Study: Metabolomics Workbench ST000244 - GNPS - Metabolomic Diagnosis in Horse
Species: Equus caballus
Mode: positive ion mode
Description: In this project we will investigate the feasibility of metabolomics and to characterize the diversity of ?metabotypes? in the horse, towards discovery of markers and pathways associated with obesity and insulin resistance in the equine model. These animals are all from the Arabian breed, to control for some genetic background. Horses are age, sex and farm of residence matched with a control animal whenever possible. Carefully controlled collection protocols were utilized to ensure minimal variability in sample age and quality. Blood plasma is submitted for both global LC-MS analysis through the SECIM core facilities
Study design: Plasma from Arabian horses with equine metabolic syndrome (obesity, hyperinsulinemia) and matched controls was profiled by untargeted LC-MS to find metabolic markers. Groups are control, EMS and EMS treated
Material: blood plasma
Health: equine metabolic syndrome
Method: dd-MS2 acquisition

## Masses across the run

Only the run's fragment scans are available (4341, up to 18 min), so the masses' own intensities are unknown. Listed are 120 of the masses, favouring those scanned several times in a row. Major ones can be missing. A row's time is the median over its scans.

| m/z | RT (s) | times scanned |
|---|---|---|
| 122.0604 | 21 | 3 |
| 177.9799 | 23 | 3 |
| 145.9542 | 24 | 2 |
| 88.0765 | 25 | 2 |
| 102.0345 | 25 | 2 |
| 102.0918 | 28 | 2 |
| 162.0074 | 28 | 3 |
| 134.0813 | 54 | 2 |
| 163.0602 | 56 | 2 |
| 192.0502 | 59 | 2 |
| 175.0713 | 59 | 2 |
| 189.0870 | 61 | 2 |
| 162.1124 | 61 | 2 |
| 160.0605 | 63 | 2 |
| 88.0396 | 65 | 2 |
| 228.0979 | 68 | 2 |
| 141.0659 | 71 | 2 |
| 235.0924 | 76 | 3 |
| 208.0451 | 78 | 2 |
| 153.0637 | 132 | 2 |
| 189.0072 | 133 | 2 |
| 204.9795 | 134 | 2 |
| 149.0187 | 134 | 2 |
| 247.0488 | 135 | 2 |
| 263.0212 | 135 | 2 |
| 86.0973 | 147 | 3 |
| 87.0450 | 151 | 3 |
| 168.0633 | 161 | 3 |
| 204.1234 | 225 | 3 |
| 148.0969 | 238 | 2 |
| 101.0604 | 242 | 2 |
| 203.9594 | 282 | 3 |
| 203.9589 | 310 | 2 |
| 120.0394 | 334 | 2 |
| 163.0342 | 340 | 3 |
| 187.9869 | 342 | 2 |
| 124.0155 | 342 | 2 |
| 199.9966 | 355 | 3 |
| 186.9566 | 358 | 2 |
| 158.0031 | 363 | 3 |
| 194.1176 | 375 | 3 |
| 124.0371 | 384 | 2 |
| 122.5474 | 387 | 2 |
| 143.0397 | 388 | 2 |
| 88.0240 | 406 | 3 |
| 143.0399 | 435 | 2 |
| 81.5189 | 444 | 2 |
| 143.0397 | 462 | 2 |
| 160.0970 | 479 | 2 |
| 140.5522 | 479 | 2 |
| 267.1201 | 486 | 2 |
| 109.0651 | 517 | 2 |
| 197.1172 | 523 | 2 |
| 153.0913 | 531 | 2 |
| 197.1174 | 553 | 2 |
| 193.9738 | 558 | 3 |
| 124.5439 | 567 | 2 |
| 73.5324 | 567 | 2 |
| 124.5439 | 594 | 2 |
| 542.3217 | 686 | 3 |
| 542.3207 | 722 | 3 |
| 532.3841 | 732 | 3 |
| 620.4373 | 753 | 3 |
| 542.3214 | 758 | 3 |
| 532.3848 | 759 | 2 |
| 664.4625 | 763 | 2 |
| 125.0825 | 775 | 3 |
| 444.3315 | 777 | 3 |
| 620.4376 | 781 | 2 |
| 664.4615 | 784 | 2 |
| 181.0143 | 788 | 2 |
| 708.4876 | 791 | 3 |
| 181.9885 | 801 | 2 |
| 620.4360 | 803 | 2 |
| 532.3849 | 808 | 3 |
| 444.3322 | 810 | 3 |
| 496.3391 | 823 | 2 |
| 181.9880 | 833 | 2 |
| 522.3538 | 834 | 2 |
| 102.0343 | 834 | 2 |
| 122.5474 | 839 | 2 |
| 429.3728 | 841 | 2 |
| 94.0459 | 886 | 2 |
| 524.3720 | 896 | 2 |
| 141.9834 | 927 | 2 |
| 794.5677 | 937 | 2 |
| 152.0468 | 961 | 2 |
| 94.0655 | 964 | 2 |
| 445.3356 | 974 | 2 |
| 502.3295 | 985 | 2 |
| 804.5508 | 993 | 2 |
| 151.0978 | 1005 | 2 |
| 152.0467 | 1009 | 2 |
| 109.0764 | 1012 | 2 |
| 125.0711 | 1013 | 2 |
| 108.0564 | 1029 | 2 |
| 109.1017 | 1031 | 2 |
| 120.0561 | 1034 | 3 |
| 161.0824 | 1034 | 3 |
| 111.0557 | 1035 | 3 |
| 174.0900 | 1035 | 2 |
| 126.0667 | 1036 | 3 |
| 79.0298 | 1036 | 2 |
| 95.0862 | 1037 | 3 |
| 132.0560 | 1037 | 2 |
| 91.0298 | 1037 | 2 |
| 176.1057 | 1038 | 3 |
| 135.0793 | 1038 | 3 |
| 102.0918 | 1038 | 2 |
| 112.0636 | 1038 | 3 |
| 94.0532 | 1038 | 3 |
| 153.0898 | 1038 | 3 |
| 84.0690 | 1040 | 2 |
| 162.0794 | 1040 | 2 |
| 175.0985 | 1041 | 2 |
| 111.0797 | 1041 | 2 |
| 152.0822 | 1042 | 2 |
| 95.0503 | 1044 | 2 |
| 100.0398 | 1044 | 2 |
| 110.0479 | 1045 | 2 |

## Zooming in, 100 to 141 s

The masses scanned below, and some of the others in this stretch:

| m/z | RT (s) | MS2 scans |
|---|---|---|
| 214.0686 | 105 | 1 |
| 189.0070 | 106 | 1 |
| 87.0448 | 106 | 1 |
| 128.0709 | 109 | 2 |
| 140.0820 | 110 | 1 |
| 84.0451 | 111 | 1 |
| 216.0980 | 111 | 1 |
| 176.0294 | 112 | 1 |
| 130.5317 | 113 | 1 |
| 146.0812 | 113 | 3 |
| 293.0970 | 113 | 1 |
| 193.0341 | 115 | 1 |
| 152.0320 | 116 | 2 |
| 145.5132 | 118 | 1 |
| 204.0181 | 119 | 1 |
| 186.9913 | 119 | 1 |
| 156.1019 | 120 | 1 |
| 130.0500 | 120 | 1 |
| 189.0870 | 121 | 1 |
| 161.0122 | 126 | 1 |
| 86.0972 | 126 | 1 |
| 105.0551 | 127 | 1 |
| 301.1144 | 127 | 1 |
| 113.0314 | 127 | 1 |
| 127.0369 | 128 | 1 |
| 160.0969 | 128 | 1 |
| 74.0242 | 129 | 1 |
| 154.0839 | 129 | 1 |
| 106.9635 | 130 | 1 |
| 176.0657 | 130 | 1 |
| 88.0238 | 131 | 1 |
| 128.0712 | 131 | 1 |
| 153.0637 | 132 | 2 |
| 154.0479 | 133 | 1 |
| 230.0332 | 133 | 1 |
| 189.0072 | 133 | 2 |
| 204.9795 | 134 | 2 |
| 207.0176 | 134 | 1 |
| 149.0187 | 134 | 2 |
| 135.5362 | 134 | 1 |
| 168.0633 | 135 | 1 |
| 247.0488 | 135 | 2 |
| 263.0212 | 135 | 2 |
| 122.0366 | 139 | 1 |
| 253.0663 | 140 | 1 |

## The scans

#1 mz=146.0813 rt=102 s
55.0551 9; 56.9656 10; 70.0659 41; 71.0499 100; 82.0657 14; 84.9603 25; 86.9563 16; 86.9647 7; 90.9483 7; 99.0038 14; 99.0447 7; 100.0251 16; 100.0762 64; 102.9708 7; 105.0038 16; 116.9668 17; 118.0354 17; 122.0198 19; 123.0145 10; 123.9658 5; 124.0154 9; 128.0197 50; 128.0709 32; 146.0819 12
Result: C6H12NO3+; most likely C6H11NO3 as [M+H]+. No structure assigned. Confidence 0.94.
Peak assignments:
  55.0551 C4H7+ (loss of C2H5NO3)
  70.0659 C4H8N+ (loss of C2H4O3)
  71.0499 C4H7O+ (loss of C2H5NO2)
  82.0657 C5H8N+ (loss of CH2O2 + H2O)
  99.0447 C5H7O2+ (loss of CH5NO)
  100.0762 C5H10NO+ (loss of CH2O2)
  128.0709 C6H10NO2+ (loss of H2O)
  146.0819 C6H12NO3+ (precursor)

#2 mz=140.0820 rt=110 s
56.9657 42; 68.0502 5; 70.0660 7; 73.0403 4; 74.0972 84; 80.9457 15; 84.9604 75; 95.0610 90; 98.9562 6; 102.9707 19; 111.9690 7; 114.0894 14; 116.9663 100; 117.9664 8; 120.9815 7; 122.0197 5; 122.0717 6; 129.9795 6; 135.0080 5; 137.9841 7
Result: Tentative composition C6H10N3O+. Much of the strong signal is not assigned to this ion.

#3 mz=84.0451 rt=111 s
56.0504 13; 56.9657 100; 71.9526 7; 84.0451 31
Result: Losses from the precursor: CO to 56.0504. Fragments with one fitting formula: 56.0504 C3H6N+. Formula: undetermined. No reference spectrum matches.

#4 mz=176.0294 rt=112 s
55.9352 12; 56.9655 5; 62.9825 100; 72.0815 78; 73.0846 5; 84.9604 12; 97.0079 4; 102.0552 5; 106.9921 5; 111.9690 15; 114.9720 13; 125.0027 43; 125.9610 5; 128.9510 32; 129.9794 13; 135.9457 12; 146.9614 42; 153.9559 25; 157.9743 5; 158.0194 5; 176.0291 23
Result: Likely inorganic or metal-containing ion. Confidence 0.65.

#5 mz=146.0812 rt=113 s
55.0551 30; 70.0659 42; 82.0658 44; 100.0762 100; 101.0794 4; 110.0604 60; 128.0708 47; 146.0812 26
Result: C6H12NO3+; most likely C6H11NO3 as [M+H]+. No structure assigned. Confidence 0.97.
Peak assignments:
  55.0551 C4H7+ (loss of C2H5NO3)
  70.0659 C4H8N+ (loss of C2H4O3)
  82.0658 C5H8N+ (loss of CH2O2 + H2O)
  100.0762 C5H10NO+ (loss of CH2O2)
  110.0604 C6H8NO+ (loss of 2 H2O)
  128.0708 C6H10NO2+ (loss of H2O)
  146.0812 C6H12NO3+ (precursor)

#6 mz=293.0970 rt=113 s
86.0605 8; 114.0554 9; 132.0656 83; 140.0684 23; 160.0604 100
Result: Best structure, with high confidence: EDTA, O=C(O)CN(CCN(CC(=O)O)CC(=O)O)CC(=O)O (C10H16N2O8, [M+H]+). Confidence 0.91.
Peak assignments:
  86.0605 C4H8NO+
  114.0554 C5H8NO2+ (loss of C5H9NO6)
  132.0656 C5H10NO3+ (loss of C5H7NO5)
  160.0604 C6H10NO4+ (loss of C4H7NO4)
Chance of each structure for C10H16N2O8 [M+H]+:
  EDTA, O=C(O)CN(CCN(CC(=O)O)CC(=O)O)CC(=O)O 0.91
  something else 0.09

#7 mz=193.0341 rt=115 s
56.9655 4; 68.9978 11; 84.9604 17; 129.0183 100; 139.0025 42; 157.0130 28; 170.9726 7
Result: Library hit: Citric acid; C6H8O7; [M+H]+; O=C(O)CC(O)(CC(=O)O)C(=O)O. Class: Organic acids and derivatives / Carboxylic acids and derivatives.
Peak assignments:
  68.9978 C3HO2+ (loss of C3H8O5)
  129.0183 C5H5O4+ (loss of CH2O2 + H2O)
  157.0130 C6H5O5+ (loss of 2 H2O)

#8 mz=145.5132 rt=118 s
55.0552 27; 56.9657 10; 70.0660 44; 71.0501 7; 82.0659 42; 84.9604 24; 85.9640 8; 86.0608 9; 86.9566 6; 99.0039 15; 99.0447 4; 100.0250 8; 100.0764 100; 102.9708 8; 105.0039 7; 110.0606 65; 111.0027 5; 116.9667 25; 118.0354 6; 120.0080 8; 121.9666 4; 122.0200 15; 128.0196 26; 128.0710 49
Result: Formula: undetermined. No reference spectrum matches.

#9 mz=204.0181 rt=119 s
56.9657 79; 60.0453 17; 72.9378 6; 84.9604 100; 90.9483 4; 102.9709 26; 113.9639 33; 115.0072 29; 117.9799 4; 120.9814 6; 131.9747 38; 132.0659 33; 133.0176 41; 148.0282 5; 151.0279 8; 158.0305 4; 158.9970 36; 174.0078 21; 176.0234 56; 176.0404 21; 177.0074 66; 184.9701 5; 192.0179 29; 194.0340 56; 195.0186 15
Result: Losses from the precursor: HCN to 177.0074, CO to 176.0234, CH2O to 174.0078, CH3NO to 158.9970. Fragments with one fitting formula: 60.0453 C2H6NO+. Formula: undetermined. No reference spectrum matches.

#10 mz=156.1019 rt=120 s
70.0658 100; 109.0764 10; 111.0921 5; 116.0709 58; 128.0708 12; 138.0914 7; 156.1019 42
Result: C8H14NO2+; most likely C8H13NO2 as [M+H]+. No structure assigned. Confidence 0.84.
Peak assignments:
  70.0658 C4H8N+ (loss of C4H6O2)
  116.0709 C5H10NO2+ (loss of C3H4)
  128.0708 C6H10NO2+ (loss of C2H4)
  138.0914 C8H12NO+ (loss of H2O)
  156.1019 C8H14NO2+ (precursor)

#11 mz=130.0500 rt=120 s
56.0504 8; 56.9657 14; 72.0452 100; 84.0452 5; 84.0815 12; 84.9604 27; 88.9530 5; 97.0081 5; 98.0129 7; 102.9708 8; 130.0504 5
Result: Composition C5H8NO3+; not identified further. Confidence 0.95.
Peak assignments:
  56.0504 C3H6N+ (loss of C2H2O3)
  72.0452 C3H6NO+ (loss of C2H2O2)
  84.0452 C4H6NO+ (loss of CH2O2)
  130.0504 C5H8NO3+ (precursor)

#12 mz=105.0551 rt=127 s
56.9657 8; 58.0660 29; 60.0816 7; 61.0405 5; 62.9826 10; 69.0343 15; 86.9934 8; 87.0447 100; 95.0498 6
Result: C4H9O3+; most likely C4H8O3 as [M+H]+. No structure assigned. Confidence 0.91.
Peak assignments:
  69.0343 C4H5O+ (loss of 2 H2O)
  87.0447 C4H7O2+ (loss of H2O)
Chance of each structure for C4H8O3 [M+H]+:
  4-Hydroxybutyric acid, O=C(O)CCCO 0.37
  3-hydroxybutyric acid, CC(O)CC(=O)O 0.15
  something else 0.48

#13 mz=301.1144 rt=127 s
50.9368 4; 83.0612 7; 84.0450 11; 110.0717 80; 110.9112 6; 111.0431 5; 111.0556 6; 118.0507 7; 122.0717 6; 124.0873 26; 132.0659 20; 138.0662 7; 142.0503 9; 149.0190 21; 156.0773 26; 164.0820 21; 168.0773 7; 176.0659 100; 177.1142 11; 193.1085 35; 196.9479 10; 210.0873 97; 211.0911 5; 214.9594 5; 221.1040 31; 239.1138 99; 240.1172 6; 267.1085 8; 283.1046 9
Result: Tentative composition C11H17N4O6+. Confidence 0.55.
Peak assignments:
  83.0612 C4H7N2+
  84.0450 C4H6NO+
  110.0717 C5H8N3+ (loss of C6H9NO6)
  111.0556 C5H7N2O+ (loss of C6H10N2O5)
  118.0507 C4H8NO3+ (loss of C7H9N3O3)
  122.0717 C6H8N3+ (loss of C5H9NO6)
  124.0873 C6H10N3+ (loss of C5H7NO6)
  132.0659 C5H10NO3+ (loss of C6H7N3O3)
  138.0662 C6H8N3O+ (loss of C5H9NO5)
  142.0503 C6H8NO3+ (loss of C5H9N3O3)
  149.0190 C3H5N2O5+ (loss of C8H12N2O)
  156.0773 C6H10N3O2+ (loss of C5H7NO4)
  164.0820 C8H10N3O+ (loss of C3H7NO5)
  168.0773 C7H10N3O2+ (loss of C4H7NO4)
  177.1142 C9H13N4+ (loss of C2H4O6)
  210.0873 C9H12N3O3+ (loss of C2H5NO3)
  239.1138 C10H15N4O3+ (loss of CH2O3)
  283.1046 C11H15N4O5+ (loss of H2O)

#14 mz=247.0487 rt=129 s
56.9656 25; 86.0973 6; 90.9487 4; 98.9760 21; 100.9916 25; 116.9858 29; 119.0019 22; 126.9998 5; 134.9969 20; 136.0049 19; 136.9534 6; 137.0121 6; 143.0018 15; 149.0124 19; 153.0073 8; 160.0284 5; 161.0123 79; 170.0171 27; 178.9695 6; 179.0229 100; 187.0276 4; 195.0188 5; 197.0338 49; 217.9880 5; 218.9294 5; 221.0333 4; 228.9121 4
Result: Probably not a sample metabolite as such: calcium adduct ion, CaC8H15O6+. Confidence 0.95.

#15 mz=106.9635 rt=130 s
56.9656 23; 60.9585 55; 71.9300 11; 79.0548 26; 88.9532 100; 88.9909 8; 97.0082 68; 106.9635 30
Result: Losses from the precursor: H2O to 88.9532, CH2O2 to 60.9585. Formula: undetermined. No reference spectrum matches.

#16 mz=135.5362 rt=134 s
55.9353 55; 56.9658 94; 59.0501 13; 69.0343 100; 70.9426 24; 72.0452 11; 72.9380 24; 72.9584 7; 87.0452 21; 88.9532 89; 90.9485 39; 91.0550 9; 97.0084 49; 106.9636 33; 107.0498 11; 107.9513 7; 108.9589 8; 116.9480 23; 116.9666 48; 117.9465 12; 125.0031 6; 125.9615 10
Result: Likely inorganic or metal-containing ion. Confidence 0.65.

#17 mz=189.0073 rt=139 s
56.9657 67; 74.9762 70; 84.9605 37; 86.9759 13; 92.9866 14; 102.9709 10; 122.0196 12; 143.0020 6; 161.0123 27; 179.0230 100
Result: Likely inorganic or metal-containing ion. Confidence 0.80.

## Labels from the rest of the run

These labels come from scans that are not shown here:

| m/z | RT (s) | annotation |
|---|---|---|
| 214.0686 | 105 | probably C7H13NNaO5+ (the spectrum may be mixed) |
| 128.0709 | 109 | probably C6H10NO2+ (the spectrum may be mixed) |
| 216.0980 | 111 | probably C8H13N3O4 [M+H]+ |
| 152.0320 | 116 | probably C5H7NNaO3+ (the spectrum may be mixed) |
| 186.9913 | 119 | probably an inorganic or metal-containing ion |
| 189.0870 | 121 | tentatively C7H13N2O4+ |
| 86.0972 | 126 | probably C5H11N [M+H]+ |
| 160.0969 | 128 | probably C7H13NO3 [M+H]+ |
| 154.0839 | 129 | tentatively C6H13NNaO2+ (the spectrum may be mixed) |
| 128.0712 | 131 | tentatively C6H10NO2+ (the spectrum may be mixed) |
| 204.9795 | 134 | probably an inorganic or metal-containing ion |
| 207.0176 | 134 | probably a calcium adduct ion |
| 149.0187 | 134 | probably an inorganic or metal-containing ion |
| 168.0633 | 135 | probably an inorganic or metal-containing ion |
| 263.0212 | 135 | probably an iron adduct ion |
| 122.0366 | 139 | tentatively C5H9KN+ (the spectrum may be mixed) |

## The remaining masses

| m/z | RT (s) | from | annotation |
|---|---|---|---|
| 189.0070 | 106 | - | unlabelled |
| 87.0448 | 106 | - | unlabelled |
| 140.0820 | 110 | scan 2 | tentatively C6H10N3O+ (the spectrum may be mixed) |
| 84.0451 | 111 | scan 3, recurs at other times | unlabelled (perhaps background, or a peak's tail) |
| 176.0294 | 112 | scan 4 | probably an inorganic or metal-containing ion |
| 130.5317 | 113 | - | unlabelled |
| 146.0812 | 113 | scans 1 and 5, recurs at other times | probably C6H11NO3 [M+H]+ (perhaps background, or a peak's tail) |
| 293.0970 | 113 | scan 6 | EDTA, C10H16N2O8 [M+H]+, usually a lab contaminant |
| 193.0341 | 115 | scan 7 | putatively Citric acid, C6H8O7 [M+H]+ |
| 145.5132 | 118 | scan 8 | unlabelled |
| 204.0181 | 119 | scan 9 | unlabelled |
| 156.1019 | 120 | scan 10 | probably C8H13NO2 [M+H]+ |
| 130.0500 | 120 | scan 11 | C5H8NO3+ |
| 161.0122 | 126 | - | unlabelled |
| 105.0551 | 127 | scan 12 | probably C4H8O3 [M+H]+ |
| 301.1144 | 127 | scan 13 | tentatively C11H17N4O6+ |
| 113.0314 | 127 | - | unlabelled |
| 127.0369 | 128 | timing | probably [M+Na]+ of the molecule that gives 105.0551 (C4H8O3) |
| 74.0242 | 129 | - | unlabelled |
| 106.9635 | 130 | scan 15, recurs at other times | unlabelled (perhaps background, or a peak's tail) |
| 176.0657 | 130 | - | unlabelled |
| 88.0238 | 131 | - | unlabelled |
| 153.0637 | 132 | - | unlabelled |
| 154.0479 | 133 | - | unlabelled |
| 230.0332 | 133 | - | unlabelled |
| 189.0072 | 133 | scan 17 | probably an inorganic or metal-containing ion |
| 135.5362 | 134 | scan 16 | probably an inorganic or metal-containing ion |
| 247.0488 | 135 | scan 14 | probably a calcium adduct ion |
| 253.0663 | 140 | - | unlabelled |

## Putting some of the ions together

- At 127 s, 2 masses probably come from one molecule, C4H8O3: 105.0551 [M+H]+ and 127.0369 [M+Na]+.